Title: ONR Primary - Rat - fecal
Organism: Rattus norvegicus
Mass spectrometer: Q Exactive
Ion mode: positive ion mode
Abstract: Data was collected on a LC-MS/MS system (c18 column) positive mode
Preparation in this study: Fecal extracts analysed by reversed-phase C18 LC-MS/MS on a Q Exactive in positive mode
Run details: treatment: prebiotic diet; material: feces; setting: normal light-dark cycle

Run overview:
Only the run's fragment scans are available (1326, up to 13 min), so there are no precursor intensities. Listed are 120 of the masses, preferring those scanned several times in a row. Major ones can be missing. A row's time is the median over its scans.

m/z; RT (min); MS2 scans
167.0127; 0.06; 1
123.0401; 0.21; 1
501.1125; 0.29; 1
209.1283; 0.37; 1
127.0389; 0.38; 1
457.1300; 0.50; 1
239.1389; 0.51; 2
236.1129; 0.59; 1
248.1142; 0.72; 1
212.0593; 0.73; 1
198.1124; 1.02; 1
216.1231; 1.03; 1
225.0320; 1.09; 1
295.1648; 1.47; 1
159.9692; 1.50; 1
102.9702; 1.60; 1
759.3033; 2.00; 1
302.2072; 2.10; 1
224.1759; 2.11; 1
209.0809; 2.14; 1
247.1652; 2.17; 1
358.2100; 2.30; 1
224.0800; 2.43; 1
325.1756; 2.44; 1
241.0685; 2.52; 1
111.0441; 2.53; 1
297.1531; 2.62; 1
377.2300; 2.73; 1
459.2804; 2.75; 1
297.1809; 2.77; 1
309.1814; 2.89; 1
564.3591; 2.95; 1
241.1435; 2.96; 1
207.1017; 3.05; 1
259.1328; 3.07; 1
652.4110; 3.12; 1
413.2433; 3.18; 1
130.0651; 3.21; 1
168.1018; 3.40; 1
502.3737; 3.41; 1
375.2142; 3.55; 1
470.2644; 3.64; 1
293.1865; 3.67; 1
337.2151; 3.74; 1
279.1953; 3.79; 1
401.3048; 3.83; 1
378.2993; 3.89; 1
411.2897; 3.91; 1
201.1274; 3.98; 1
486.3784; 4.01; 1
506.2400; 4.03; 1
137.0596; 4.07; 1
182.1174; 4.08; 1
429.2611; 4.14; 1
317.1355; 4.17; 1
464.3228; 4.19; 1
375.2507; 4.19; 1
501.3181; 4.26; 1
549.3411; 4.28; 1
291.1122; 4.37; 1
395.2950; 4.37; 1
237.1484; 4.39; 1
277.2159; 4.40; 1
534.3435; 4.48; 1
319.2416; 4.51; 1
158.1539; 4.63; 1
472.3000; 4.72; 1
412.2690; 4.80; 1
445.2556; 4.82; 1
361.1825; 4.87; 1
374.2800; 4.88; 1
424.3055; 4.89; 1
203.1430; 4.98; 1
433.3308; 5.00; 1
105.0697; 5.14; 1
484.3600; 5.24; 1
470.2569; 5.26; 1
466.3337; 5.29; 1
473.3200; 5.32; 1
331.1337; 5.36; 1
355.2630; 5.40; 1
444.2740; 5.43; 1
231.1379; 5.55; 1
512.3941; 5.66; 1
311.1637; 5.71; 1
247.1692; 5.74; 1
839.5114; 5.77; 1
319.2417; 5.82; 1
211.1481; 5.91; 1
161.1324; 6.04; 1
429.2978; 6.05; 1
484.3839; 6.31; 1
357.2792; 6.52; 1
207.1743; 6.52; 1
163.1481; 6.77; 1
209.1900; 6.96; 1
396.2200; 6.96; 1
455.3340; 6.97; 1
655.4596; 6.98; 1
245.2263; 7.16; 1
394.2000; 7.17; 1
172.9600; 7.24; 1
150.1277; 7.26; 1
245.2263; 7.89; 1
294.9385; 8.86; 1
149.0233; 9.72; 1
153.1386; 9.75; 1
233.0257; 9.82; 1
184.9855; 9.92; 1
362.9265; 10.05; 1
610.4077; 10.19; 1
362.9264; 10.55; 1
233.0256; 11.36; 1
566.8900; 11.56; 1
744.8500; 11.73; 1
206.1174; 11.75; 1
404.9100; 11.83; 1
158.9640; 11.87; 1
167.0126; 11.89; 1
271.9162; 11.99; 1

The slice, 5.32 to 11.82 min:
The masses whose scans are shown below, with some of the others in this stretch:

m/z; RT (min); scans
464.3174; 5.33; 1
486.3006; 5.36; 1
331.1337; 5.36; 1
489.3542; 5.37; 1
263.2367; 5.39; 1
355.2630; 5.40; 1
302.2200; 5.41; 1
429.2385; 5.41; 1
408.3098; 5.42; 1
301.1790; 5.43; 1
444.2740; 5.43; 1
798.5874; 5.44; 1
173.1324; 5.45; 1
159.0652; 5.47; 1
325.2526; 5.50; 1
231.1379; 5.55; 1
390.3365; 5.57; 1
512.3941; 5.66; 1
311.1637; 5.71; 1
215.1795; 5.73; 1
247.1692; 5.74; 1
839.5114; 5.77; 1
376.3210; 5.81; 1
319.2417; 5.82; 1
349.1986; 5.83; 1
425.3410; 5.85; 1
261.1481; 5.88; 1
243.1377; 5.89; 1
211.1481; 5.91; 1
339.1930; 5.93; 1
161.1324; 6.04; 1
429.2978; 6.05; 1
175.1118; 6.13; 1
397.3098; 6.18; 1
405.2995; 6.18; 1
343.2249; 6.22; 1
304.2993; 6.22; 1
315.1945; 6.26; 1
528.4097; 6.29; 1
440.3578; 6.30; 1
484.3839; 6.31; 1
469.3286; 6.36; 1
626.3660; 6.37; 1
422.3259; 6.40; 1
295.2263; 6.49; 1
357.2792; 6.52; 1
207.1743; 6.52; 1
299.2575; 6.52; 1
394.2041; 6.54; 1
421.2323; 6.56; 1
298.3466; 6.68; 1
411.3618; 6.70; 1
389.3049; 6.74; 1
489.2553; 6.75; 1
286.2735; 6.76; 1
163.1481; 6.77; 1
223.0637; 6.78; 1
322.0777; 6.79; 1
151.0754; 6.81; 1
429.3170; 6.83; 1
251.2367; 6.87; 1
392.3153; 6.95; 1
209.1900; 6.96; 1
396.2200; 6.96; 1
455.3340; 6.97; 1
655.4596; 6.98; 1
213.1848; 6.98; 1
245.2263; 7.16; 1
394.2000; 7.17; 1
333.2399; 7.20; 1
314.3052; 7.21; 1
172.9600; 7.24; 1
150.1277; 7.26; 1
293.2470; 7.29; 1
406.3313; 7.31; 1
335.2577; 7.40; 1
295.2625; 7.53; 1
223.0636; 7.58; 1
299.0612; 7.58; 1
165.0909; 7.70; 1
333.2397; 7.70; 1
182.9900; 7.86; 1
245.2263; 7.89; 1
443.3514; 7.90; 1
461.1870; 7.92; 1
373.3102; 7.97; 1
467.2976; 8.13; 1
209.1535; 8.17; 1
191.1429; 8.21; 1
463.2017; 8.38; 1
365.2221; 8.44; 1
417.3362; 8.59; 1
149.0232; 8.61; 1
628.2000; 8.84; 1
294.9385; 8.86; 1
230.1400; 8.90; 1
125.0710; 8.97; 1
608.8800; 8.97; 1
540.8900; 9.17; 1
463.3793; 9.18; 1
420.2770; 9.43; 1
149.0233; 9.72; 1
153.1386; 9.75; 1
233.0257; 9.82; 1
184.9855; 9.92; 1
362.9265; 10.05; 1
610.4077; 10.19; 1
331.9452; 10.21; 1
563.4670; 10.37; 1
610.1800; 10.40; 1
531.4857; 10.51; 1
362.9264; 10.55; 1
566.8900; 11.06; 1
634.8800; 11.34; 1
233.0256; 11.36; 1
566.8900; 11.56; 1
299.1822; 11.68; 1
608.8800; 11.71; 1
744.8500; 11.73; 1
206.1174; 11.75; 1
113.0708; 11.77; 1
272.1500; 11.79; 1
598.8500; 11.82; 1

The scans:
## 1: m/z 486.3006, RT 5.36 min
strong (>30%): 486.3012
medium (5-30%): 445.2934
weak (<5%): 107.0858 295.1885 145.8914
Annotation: Best ion formula, uncertain: C27H45NNaO3S+. This ion alone may not settle the call.

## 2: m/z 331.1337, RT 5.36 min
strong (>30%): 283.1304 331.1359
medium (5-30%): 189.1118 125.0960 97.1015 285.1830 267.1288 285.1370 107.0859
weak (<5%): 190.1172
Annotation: Losses from the precursor: CH4S to 283.1304. Small ions: 125.0960 C8H13O+, 107.0859 C8H11+, 97.1015 C7H13+.

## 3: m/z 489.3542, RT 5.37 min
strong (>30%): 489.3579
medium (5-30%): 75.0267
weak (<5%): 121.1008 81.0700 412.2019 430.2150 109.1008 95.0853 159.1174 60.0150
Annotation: Small ions: 159.1174 C12H15+, 121.1008 C9H13+, 109.1008 C8H13+, 95.0853 C7H11+, 81.0700 C6H9+.

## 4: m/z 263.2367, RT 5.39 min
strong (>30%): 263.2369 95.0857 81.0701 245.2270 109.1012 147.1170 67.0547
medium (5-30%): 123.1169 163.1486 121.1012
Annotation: Composition C18H31O+; not identified further.
Assigned peaks:
- m/z 263.2369 C18H31O+ precursor
- m/z 245.2270 C18H29+
- m/z 163.1486 C12H19+
- m/z 147.1170 C11H15+
- m/z 123.1169 C9H15+
- m/z 121.1012 C9H13+
- m/z 109.1012 C8H13+
- m/z 95.0857 C7H11+
- m/z 81.0701 C6H9+
- m/z 67.0547 C5H7+

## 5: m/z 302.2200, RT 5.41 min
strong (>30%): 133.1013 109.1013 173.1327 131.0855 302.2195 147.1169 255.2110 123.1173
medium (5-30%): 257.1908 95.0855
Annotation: Small ions: 147.1169 C11H15+, 133.1013 C10H13+, 123.1173 C9H15+, 109.1013 C8H13+, 95.0855 C7H11+.

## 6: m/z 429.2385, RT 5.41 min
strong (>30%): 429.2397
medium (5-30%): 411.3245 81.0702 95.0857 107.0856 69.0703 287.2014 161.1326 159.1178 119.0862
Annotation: Small ions: 161.1326 C12H17+, 119.0862 C9H11+, 107.0856 C8H11+, 95.0857 C7H11+, 81.0702 C6H9+, 69.0703 C5H9+.

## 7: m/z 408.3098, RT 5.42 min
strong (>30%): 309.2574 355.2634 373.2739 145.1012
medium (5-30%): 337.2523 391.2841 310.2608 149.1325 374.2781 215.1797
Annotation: Formula C24H38O4, ion [M+NH4]+. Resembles 12-Ketolithocholic acid (CC(CCC(=O)O)C1CCC2C3CCC4CC(O)CCC4(C)C3CC(=O)C12C) but not peak for peak; possibly an isomer.
Assigned peaks:
- m/z 391.2841 C24H39O4+
- m/z 373.2739 C24H37O3+
- m/z 355.2634 C24H35O2+
- m/z 337.2523 C24H33O+
- m/z 309.2574 C23H33+
- m/z 215.1797 C16H23+
- m/z 149.1325 C11H17+
- m/z 145.1012 C11H13+

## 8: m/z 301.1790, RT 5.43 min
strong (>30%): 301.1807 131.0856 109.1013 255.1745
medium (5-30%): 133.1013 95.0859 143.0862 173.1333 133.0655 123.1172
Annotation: Composition C19H25O3+; not identified further.
Assigned peaks:
- m/z 301.1807 C19H25O3+ precursor
- m/z 255.1745 C18H23O+
- m/z 173.1333 C13H17+
- m/z 143.0862 C11H11+
- m/z 133.1013 C10H13+
- m/z 133.0655 C9H9O+
- m/z 131.0856 C10H11+
- m/z 123.1172 C9H15+
- m/z 109.1013 C8H13+
- m/z 95.0859 C7H11+

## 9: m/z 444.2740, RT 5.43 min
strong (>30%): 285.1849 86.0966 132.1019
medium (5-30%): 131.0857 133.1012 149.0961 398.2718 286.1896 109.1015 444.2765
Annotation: Likely formula C26H37NO5 ([M+H]+, ion C26H38NO5+).
Structure candidates for C26H37NO5 [M+H]+, most likely first:
- CCC(C)C(NC(=O)C(C)c1ccc2c(c1)CCC1C(C)(C(=O)O)CCCC21C)C(=O)O (in silico): 0.10
- something else: 0.90
Assigned peaks:
- m/z 444.2765 C26H38NO5+ precursor
- m/z 285.1849 C19H25O2+
- m/z 149.0961 C10H13O+
- m/z 133.1012 C10H13+
- m/z 132.1019 C6H14NO2+
- m/z 131.0857 C10H11+
- m/z 109.1015 C8H13+
- m/z 86.0966 C5H12N+

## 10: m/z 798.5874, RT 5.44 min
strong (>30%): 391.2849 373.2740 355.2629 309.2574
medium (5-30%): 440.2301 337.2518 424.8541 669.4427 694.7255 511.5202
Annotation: Elutes with scan 7, and the two masses fit one molecule, C24H38O4, as [M+NH4]+ there and [2M+NH4]+ here. Likely 12-Ketolithocholic acid, CC(CCC(=O)O)C1CCC2C3CCC4CC(O)CCC4(C)C3CC(=O)C12C or a close isomer (C24H38O4, [2M+NH4]+). Likely class: Steroids and steroid derivatives. This ion alone may not settle the call.
Assigned peaks:
- m/z 440.2301 C22H34NO8+
- m/z 391.2849 C24H39O4+
- m/z 373.2740 C24H37O3+
- m/z 355.2629 C24H35O2+
- m/z 337.2518 C24H33O+
- m/z 309.2574 C23H33+

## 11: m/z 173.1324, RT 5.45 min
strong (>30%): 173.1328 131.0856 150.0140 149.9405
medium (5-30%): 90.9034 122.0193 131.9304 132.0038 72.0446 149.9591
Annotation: Best ion formula, uncertain: C13H17+. Possibly formed in the source.

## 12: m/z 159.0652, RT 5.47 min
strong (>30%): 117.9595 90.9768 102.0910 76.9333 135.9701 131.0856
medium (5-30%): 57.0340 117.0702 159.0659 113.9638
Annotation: Likely inorganic or metal-containing ion. A better scan would help confirm this.

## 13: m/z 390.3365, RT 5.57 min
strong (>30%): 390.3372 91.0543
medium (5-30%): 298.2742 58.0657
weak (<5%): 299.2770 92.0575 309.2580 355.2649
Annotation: Likely formula C25H44NO2 ([M]+, ion C25H44NO2+).
Structure candidates for C25H44NO2 [M]+, most likely first:
- C[N+](C)(CCCCCCCCCCCCCCCC(=O)O)Cc1ccccc1 (in silico): 0.20
- COC(=O)CCCCCCCCCCCCCC[N+](C)(C)Cc1ccccc1 (in silico): 0.03
- something else: 0.77
Assigned peaks:
- m/z 390.3372 C25H44NO2+ precursor
- m/z 298.2742 C18H36NO2+
- m/z 91.0543 C7H7+
- m/z 58.0657 C3H8N+

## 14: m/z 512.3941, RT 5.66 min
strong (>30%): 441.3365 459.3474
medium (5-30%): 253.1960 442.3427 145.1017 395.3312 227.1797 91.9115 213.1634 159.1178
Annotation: Likely formula C29H50O6 ([M+NH4]+, ion C29H54NO6+). Likely class: Steroids and steroid derivatives.
Assigned peaks:
- m/z 459.3474 C29H47O4+
- m/z 441.3365 C29H45O3+
- m/z 395.3312 C28H43O+
- m/z 253.1960 C19H25+
- m/z 227.1797 C17H23+
- m/z 213.1634 C16H21+
- m/z 159.1178 C12H15+
- m/z 145.1017 C11H13+

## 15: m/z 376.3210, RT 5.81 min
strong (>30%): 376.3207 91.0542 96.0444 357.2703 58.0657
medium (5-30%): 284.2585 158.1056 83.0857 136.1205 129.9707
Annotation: Likely formula C24H42NO2 ([M]+, ion C24H42NO2+).
Structure candidates for C24H42NO2 [M]+, most likely first:
- C[N+](C)(CCCCCCCCCCCCCCC(=O)O)Cc1ccccc1 (in silico): 0.18
- something else: 0.82
Assigned peaks:
- m/z 376.3207 C24H42NO2+ precursor
- m/z 284.2585 C17H34NO2+
- m/z 96.0444 C5H6NO+
- m/z 91.0542 C7H7+
- m/z 83.0857 C6H11+
- m/z 58.0657 C3H8N+

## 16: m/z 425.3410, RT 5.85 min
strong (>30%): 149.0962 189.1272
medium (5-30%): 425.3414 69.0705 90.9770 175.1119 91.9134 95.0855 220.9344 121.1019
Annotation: Composition C29H45O2+; not identified further.
Assigned peaks:
- m/z 425.3414 C29H45O2+ precursor
- m/z 189.1272 C13H17O+
- m/z 175.1119 C12H15O+
- m/z 149.0962 C10H13O+
- m/z 121.1019 C9H13+
- m/z 95.0855 C7H11+
- m/z 69.0705 C5H9+

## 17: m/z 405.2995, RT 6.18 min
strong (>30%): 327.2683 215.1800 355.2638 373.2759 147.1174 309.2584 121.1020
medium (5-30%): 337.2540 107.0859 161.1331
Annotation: Composition C25H41O4+; not identified further.
Assigned peaks:
- m/z 355.2638 C24H35O2+
- m/z 337.2540 C24H33O+
- m/z 327.2683 C23H35O+
- m/z 309.2584 C23H33+
- m/z 215.1800 C16H23+
- m/z 161.1331 C12H17+
- m/z 147.1174 C11H15+
- m/z 121.1020 C9H13+
- m/z 107.0859 C8H11+

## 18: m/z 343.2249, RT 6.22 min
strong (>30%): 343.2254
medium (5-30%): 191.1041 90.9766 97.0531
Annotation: Best ion formula, uncertain: C20H32NaO3+. This ion alone may not settle the call.
Assigned peaks:
- m/z 343.2254 C20H32NaO3+ precursor
- m/z 191.1041 C10H16NaO2+

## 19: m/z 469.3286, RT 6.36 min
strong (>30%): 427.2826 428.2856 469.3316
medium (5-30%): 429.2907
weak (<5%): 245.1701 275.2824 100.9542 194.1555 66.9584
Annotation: Composition C28H46NaO4+; not identified further. This ion alone may not settle the call.
Assigned peaks:
- m/z 469.3316 C28H46NaO4+ precursor
- m/z 427.2826 C25H40NaO4+

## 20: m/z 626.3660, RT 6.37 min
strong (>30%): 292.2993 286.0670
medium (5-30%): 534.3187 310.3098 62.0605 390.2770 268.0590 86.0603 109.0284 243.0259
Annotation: Best ion formula, uncertain: C29H57NO11P+.
Assigned peaks:
- m/z 534.3187 C26H49NO8P+
- m/z 390.2770 C20H41NO4P+
- m/z 310.3098 C20H40NO+
- m/z 292.2993 C20H38N+
- m/z 268.0590 C8H15NO7P+
- m/z 243.0259 C6H12O8P+
- m/z 109.0284 C6H5O2+
- m/z 86.0603 C4H8NO+
- m/z 62.0605 C2H8NO+

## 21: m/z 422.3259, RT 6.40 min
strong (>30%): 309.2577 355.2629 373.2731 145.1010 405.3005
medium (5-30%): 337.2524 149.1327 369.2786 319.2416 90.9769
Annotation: Composition C25H44NO4+; not identified further.
Assigned peaks:
- m/z 405.3005 C25H41O4+
- m/z 373.2731 C24H37O3+
- m/z 369.2786 C25H37O2+
- m/z 355.2629 C24H35O2+
- m/z 337.2524 C24H33O+
- m/z 319.2416 C24H31+
- m/z 309.2577 C23H33+
- m/z 149.1327 C11H17+
- m/z 145.1010 C11H13+

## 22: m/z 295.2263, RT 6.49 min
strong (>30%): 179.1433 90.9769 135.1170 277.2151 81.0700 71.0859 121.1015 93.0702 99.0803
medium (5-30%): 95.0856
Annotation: Likely formula C18H30O3 ([M+H]+, ion C18H31O3+).
Assigned peaks:
- m/z 179.1433 C12H19O+
- m/z 135.1170 C10H15+
- m/z 121.1015 C9H13+
- m/z 99.0803 C6H11O+
- m/z 95.0856 C7H11+
- m/z 93.0702 C7H9+
- m/z 81.0700 C6H9+
- m/z 71.0859 C5H11+

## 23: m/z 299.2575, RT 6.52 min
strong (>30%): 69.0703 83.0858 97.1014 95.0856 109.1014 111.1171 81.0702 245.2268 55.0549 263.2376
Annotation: Composition C18H35O3+; not identified further.
Assigned peaks:
- m/z 263.2376 C18H31O+
- m/z 245.2268 C18H29+
- m/z 111.1171 C8H15+
- m/z 109.1014 C8H13+
- m/z 97.1014 C7H13+
- m/z 95.0856 C7H11+
- m/z 83.0858 C6H11+
- m/z 81.0702 C6H9+
- m/z 69.0703 C5H9+
- m/z 55.0549 C4H7+

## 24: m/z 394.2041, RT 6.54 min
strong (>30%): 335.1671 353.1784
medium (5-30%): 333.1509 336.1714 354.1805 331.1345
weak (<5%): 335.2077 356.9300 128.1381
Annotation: Formula candidates: C21H32NO4S+, score 0.34.

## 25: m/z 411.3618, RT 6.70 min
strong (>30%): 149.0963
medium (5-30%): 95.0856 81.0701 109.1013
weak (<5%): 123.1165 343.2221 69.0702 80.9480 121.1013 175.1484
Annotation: Likely formula C29H46O ([M+H]+, ion C29H47O+). Likely class: Prenol lipids.
Structure candidates for C29H46O [M+H]+, most likely first:
- CC(C)=CCCC(C)CCCC(C)=CCCC1(C)CCc2cc(C)c(C)c(C)c2O1: 0.13
- CC(C)=CCCC(C)=CCCC(C)CCCC1(C)CCc2c(C)cc(C)c(C)c2O1 (in silico): 0.07
- something else: 0.80
Assigned peaks:
- m/z 149.0963 C10H13O+
- m/z 109.1013 C8H13+
- m/z 95.0856 C7H11+
- m/z 81.0701 C6H9+

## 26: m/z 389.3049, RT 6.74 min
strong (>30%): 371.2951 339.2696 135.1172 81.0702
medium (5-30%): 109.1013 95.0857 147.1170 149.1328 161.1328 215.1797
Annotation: Composition C25H41O3+; not identified further.
Assigned peaks:
- m/z 371.2951 C25H39O2+
- m/z 339.2696 C24H35O+
- m/z 215.1797 C16H23+
- m/z 161.1328 C12H17+
- m/z 149.1328 C11H17+
- m/z 147.1170 C11H15+
- m/z 135.1172 C10H15+
- m/z 109.1013 C8H13+
- m/z 95.0857 C7H11+
- m/z 81.0702 C6H9+

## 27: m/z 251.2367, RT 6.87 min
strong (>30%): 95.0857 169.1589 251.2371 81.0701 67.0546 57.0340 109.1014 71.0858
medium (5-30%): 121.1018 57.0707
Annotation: Composition C17H31O+; not identified further.
Assigned peaks:
- m/z 251.2371 C17H31O+ precursor
- m/z 169.1589 C11H21O+
- m/z 121.1018 C9H13+
- m/z 109.1014 C8H13+
- m/z 95.0857 C7H11+
- m/z 81.0701 C6H9+
- m/z 71.0858 C5H11+
- m/z 67.0546 C5H7+
- m/z 57.0707 C4H9+
- m/z 57.0340 C3H5O+

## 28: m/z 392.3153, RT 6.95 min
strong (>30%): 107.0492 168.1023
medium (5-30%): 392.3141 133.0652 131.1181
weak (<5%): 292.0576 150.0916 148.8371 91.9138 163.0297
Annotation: Likely formula C24H41NO3 ([M+H]+, ion C24H42NO3+). Likely class: Benzene and substituted derivatives.
Structure candidates for C24H41NO3 [M+H]+, most likely first:
- CCCCCCCCCCCCCCC(=O)NC(CO)Cc1ccc(O)cc1 (in silico): 0.16
- something else: 0.84
Assigned peaks:
- m/z 392.3141 C24H42NO3+ precursor
- m/z 168.1023 C9H14NO2+
- m/z 133.0652 C9H9O+
- m/z 107.0492 C7H7O+

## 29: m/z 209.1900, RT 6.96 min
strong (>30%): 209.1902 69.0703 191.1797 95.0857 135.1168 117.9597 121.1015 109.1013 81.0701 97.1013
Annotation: Composition C14H25O+; not identified further.
Assigned peaks:
- m/z 209.1902 C14H25O+ precursor
- m/z 191.1797 C14H23+
- m/z 135.1168 C10H15+
- m/z 121.1015 C9H13+
- m/z 109.1013 C8H13+
- m/z 97.1013 C7H13+
- m/z 95.0857 C7H11+
- m/z 81.0701 C6H9+
- m/z 69.0703 C5H9+

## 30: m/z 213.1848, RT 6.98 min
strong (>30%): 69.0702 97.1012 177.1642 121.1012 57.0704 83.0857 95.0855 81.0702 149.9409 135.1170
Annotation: Composition C13H25O2+; not identified further.
Structure candidates, most likely first:
- 13-Hydroxytridecanoic acid, O=C(O)CCCCCCCCCCCCO as [M+H-H2O]+: 0.04
- delta-Tridecalactone, CCCCCCCCC1CCCC(=O)O1 as [M+H]+: 0.04
- 8-hydroxytridecanoic acid, CCCCCC(O)CCCCCCC(=O)O as [M+H-H2O]+: 0.03
- something else: 0.89
Assigned peaks:
- m/z 177.1642 C13H21+
- m/z 135.1170 C10H15+
- m/z 97.1012 C7H13+
- m/z 95.0855 C7H11+
- m/z 83.0857 C6H11+
- m/z 81.0702 C6H9+
- m/z 69.0702 C5H9+
- m/z 57.0704 C4H9+

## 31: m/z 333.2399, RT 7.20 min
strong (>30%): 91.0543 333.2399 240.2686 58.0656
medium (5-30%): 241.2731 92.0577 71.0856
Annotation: Composition C19H34NaO3+; not identified further. This ion alone may not settle the call.
Assigned peaks:
- m/z 333.2399 C19H34NaO3+ precursor
- m/z 91.0543 C7H7+
- m/z 71.0856 C5H11+

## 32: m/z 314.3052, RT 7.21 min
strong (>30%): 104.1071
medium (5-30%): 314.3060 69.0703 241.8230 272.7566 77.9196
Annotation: Composition C19H40NO2+; not identified further.
Structure candidates for C19H39NO2 [M+H]+, most likely first:
- 3-(dimethylamino)propyl tetradecanoate, CCCCCCCCCCCCCC(=O)OCCCN(C)C: 0.18
- N-[(2R)-1-hydroxy-3-methylbutan-2-yl]tetradecanamide, CCCCCCCCCCCCCC(=O)NC(CO)C(C)C: 0.10
- something else: 0.72
Assigned peaks:
- m/z 314.3060 C19H40NO2+ precursor
- m/z 104.1071 C5H14NO+
- m/z 69.0703 C5H9+

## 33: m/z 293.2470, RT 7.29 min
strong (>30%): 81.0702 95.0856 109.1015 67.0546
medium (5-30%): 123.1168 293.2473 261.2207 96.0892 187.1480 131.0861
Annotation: Composition C19H33O2+; not identified further.
Assigned peaks:
- m/z 293.2473 C19H33O2+ precursor
- m/z 261.2207 C18H29O+
- m/z 131.0861 C10H11+
- m/z 123.1168 C9H15+
- m/z 109.1015 C8H13+
- m/z 95.0856 C7H11+
- m/z 81.0702 C6H9+
- m/z 67.0546 C5H7+

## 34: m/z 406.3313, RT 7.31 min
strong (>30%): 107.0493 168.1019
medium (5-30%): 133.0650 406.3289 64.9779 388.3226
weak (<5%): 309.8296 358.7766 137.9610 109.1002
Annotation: Likely formula C25H43NO3 ([M+H]+, ion C25H44NO3+).
Structure candidates for C25H43NO3 [M+H]+, most likely first:
- CCCCCCCCCCCCCCCC(=O)NC(CO)Cc1ccc(O)cc1 (in silico): 0.17
- something else: 0.83
Assigned peaks:
- m/z 406.3289 C25H44NO3+ precursor
- m/z 388.3226 C25H42NO2+
- m/z 168.1019 C9H14NO2+
- m/z 133.0650 C9H9O+
- m/z 107.0493 C7H7O+

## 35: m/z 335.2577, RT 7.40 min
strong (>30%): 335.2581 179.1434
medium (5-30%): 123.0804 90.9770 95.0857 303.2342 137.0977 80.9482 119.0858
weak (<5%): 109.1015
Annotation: Composition C21H35O3+; not identified further.
Assigned peaks:
- m/z 335.2581 C21H35O3+ precursor
- m/z 179.1434 C12H19O+
- m/z 123.0804 C8H11O+
- m/z 119.0858 C9H11+
- m/z 109.1015 C8H13+
- m/z 95.0857 C7H11+

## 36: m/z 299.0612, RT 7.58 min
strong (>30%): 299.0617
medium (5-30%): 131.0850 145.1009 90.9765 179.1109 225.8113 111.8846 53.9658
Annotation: Likely formula C12H15N2O3PS ([M+H]+, ion C12H16N2O3PS+).
Structure candidates for C12H15N2O3PS [M+H]+, most likely first:
- Quinalphos, CCOP(=S)(OCC)Oc1cnc2ccccc2n1: 0.49
- Phoxim, CCOP(=S)(OCC)ON=C(C#N)c1ccccc1: 0.13
- something else: 0.38
Assigned peaks:
- m/z 299.0617 C12H16N2O3PS+ precursor
- m/z 145.1009 C11H13+
- m/z 131.0850 C10H11+

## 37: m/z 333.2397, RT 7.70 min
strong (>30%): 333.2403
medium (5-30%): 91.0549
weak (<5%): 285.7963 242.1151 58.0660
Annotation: Composition C19H34NaO3+; not identified further. This ion alone may not settle the call.

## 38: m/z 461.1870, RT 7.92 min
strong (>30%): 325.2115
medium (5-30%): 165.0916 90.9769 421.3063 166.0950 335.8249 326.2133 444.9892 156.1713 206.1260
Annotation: Small ions: 165.0916 C10H13O2+.

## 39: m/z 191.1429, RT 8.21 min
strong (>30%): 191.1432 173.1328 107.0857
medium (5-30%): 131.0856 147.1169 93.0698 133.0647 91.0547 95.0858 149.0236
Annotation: Composition C13H19O+; not identified further.
Assigned peaks:
- m/z 191.1432 C13H19O+ precursor
- m/z 173.1328 C13H17+
- m/z 147.1169 C11H15+
- m/z 133.0647 C9H9O+
- m/z 131.0856 C10H11+
- m/z 107.0857 C8H11+
- m/z 95.0858 C7H11+
- m/z 93.0698 C7H9+
- m/z 91.0547 C7H7+

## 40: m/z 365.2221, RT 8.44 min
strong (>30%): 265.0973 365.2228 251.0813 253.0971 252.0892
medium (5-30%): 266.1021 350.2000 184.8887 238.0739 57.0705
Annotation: Likely formula C23H28N2O2 ([M+H]+, ion C23H29N2O2+). Likely class: Anthracenes.
Structure candidates for C23H28N2O2 [M+H]+, most likely first:
- 1-(methylamino)-4-(octylamino)anthracene-9,10-dione, CCCCCCCCNc1ccc(NC)c2c1C(=O)c1ccccc1C2=O: 0.47
- 1-(2-ethylhexylamino)-4-(methylamino)anthracene-9,10-dione, CCCCC(CC)CNc1ccc(NC)c2c1C(=O)c1ccccc1C2=O: 0.18
- something else: 0.35
Assigned peaks:
- m/z 365.2228 C23H29N2O2+ precursor
- m/z 350.2000 C22H26N2O2+•
- m/z 265.0973 C16H13N2O2+
- m/z 253.0971 C15H13N2O2+
- m/z 252.0892 C15H12N2O2+•
- m/z 251.0813 C15H11N2O2+
- m/z 57.0705 C4H9+

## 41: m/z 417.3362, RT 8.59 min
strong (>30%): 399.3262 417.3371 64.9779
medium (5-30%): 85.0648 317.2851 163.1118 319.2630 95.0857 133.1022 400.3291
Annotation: Composition C27H45O3+; not identified further.
Assigned peaks:
- m/z 417.3371 C27H45O3+ precursor
- m/z 399.3262 C27H43O2+
- m/z 319.2630 C21H35O2+
- m/z 317.2851 C22H37O+
- m/z 163.1118 C11H15O+
- m/z 133.1022 C10H13+
- m/z 95.0857 C7H11+
- m/z 85.0648 C5H9O+

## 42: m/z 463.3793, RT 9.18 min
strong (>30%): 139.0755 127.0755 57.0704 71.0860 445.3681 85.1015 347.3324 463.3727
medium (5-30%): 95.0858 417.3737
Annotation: Composition C29H51O4+; not identified further.
Assigned peaks:
- m/z 445.3681 C29H49O3+
- m/z 417.3737 C28H49O2+
- m/z 347.3324 C24H43O+
- m/z 139.0755 C8H11O2+
- m/z 127.0755 C7H11O2+
- m/z 95.0858 C7H11+
- m/z 85.1015 C6H13+
- m/z 71.0860 C5H11+
- m/z 57.0704 C4H9+

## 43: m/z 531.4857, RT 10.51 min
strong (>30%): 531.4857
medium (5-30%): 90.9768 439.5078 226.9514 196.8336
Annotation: Composition C32H64N2NaO2+; not identified further. This ion alone may not settle the call.

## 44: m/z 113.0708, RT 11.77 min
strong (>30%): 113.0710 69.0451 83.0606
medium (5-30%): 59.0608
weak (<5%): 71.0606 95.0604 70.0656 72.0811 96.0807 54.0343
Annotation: Composition C5H9N2O+; not identified further. Likely class: Azoles.
Assigned peaks:
- m/z 113.0710 C5H9N2O+ precursor
- m/z 95.0604 C5H7N2+
- m/z 83.0606 C4H7N2+
- m/z 71.0606 C3H7N2+
- m/z 70.0656 C4H8N+
- m/z 69.0451 C3H5N2+
- m/z 59.0608 C2H7N2+

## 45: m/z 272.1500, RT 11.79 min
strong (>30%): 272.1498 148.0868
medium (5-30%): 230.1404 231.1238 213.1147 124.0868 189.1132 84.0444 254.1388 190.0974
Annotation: Composition C14H18N5O+; not identified further. This ion alone may not settle the call.
Assigned peaks:
- m/z 272.1498 C14H18N5O+ precursor
- m/z 231.1238 C12H15N4O+
- m/z 230.1404 C12H16N5+
- m/z 190.0974 C10H12N3O+
- m/z 189.1132 C10H13N4+
- m/z 148.0868 C8H10N3+
- m/z 124.0868 C6H10N3+
- m/z 84.0444 C4H6NO+

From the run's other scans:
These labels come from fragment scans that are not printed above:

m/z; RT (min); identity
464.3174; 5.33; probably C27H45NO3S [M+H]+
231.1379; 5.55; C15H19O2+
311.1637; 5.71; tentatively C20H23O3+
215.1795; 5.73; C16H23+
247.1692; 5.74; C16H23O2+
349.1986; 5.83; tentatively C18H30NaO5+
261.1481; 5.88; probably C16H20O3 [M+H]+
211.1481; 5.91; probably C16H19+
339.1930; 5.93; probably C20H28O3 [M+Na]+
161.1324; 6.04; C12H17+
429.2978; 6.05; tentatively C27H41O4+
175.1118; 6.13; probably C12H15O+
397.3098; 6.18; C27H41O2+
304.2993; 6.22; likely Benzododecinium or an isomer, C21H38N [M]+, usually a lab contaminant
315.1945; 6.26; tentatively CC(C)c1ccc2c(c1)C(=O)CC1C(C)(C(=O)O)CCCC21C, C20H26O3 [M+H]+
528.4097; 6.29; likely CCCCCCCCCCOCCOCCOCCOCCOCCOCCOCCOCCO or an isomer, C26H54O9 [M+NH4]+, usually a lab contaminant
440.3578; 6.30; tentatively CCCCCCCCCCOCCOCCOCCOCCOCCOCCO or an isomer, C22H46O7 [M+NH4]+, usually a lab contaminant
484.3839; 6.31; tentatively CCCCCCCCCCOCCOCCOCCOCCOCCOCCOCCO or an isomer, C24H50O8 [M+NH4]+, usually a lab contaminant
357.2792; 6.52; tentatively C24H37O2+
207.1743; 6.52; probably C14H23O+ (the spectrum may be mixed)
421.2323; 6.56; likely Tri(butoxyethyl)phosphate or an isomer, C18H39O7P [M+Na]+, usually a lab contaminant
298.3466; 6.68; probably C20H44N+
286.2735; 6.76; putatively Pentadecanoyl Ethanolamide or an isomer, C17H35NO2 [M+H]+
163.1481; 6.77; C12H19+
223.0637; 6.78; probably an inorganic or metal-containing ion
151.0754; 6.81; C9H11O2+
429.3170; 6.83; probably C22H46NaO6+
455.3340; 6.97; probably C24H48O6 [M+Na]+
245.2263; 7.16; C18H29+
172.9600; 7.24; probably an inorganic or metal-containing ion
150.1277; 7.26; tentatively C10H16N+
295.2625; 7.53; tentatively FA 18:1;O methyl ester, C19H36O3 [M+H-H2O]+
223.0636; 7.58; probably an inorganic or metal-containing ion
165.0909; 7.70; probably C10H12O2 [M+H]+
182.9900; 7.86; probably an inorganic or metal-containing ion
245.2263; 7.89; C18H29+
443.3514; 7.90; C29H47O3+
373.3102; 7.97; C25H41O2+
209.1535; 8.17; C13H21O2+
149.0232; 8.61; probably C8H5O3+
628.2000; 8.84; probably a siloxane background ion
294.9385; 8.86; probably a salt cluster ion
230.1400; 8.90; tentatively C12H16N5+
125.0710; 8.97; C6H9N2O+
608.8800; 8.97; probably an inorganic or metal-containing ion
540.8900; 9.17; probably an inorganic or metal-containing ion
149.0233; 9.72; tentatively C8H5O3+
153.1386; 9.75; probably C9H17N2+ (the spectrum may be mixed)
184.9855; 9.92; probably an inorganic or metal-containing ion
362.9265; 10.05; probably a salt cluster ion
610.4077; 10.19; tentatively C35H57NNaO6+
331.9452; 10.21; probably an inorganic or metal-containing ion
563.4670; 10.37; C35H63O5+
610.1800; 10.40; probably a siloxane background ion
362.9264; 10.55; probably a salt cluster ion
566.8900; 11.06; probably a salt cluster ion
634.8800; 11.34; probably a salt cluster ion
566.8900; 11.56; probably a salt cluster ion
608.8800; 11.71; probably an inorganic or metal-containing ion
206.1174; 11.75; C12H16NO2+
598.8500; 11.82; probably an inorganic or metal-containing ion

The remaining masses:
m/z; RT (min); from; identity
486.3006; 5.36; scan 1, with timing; probably [M+Na]+ of the molecule that gives 464.3174 (C27H45NO3S)
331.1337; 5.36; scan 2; unknown
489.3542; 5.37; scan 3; unknown
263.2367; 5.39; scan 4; C18H31O+
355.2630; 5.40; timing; probably [M+H-2H2O]+ of the molecule that gives 798.5874 (likely 12-Ketolithocholic acid or an isomer)
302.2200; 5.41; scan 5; unknown
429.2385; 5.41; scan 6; unknown
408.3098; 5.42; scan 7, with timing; probably [M+NH4]+ of the molecule that gives 798.5874 (likely 12-Ketolithocholic acid or an isomer)
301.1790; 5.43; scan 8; C19H25O3+
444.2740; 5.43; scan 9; probably C26H37NO5 [M+H]+
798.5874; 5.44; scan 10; likely 12-Ketolithocholic acid or an isomer, C24H38O4 [2M+NH4]+
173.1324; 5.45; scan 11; tentatively C13H17+
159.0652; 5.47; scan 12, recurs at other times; probably an inorganic or metal-containing ion (perhaps background, or a peak's tail)
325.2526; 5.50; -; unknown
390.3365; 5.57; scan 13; probably C25H44NO2 [M]+
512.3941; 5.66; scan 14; probably C29H50O6 [M+NH4]+
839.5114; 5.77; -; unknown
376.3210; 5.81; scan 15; probably C24H42NO2 [M]+
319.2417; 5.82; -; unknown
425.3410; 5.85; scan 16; C29H45O2+
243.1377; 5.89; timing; probably [M+H-H2O]+ of the molecule that gives 261.1481 (C16H20O3)
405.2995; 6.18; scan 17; C25H41O4+
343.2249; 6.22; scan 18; tentatively C20H32NaO3+
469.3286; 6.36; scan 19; probably C28H46NaO4+
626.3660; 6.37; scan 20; tentatively C29H57NO11P+
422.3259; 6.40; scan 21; C25H44NO4+
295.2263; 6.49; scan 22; probably C18H30O3 [M+H]+
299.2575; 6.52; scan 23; C18H35O3+
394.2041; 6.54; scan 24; unknown
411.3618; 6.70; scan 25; probably C29H46O [M+H]+
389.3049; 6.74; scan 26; C25H41O3+
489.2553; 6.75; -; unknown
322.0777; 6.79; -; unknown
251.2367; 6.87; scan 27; C17H31O+
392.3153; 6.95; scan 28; probably C24H41NO3 [M+H]+
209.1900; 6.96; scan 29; C14H25O+
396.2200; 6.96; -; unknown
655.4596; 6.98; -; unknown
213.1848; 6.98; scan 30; C13H25O2+
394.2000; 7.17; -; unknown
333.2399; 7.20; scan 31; probably C19H34NaO3+
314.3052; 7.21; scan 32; C19H40NO2+
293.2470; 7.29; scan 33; C19H33O2+
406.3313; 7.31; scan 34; probably C25H43NO3 [M+H]+
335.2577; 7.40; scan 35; C21H35O3+
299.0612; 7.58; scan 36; probably C12H15N2O3PS [M+H]+
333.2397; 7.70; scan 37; probably C19H34NaO3+
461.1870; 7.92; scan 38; unknown
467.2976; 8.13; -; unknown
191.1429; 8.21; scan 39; C13H19O+
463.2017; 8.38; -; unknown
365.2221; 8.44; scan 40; probably C23H28N2O2 [M+H]+
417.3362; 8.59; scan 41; C27H45O3+
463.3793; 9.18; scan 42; C29H51O4+
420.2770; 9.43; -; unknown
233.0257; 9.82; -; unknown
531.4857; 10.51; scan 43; probably C32H64N2NaO2+
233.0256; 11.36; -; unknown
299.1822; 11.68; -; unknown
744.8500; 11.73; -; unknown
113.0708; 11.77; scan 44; C5H9N2O+
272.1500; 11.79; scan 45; probably C14H18N5O+

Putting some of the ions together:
- At 5.33 min, 2 masses probably come from one molecule, C27H45NO3S: 464.3174 [M+H]+ and 486.3006 [M+Na]+.
- At 5.44 min, 3 masses probably come from one molecule, likely 12-Ketolithocholic acid or an isomer (C24H38O4): 798.5874 [2M+NH4]+, 408.3098 [M+NH4]+ and 355.2630 [M+H-2H2O]+.
- At 5.88 min, 2 masses probably come from one molecule, C16H20O3: 261.1481 [M+H]+ and 243.1377 [M+H-H2O]+.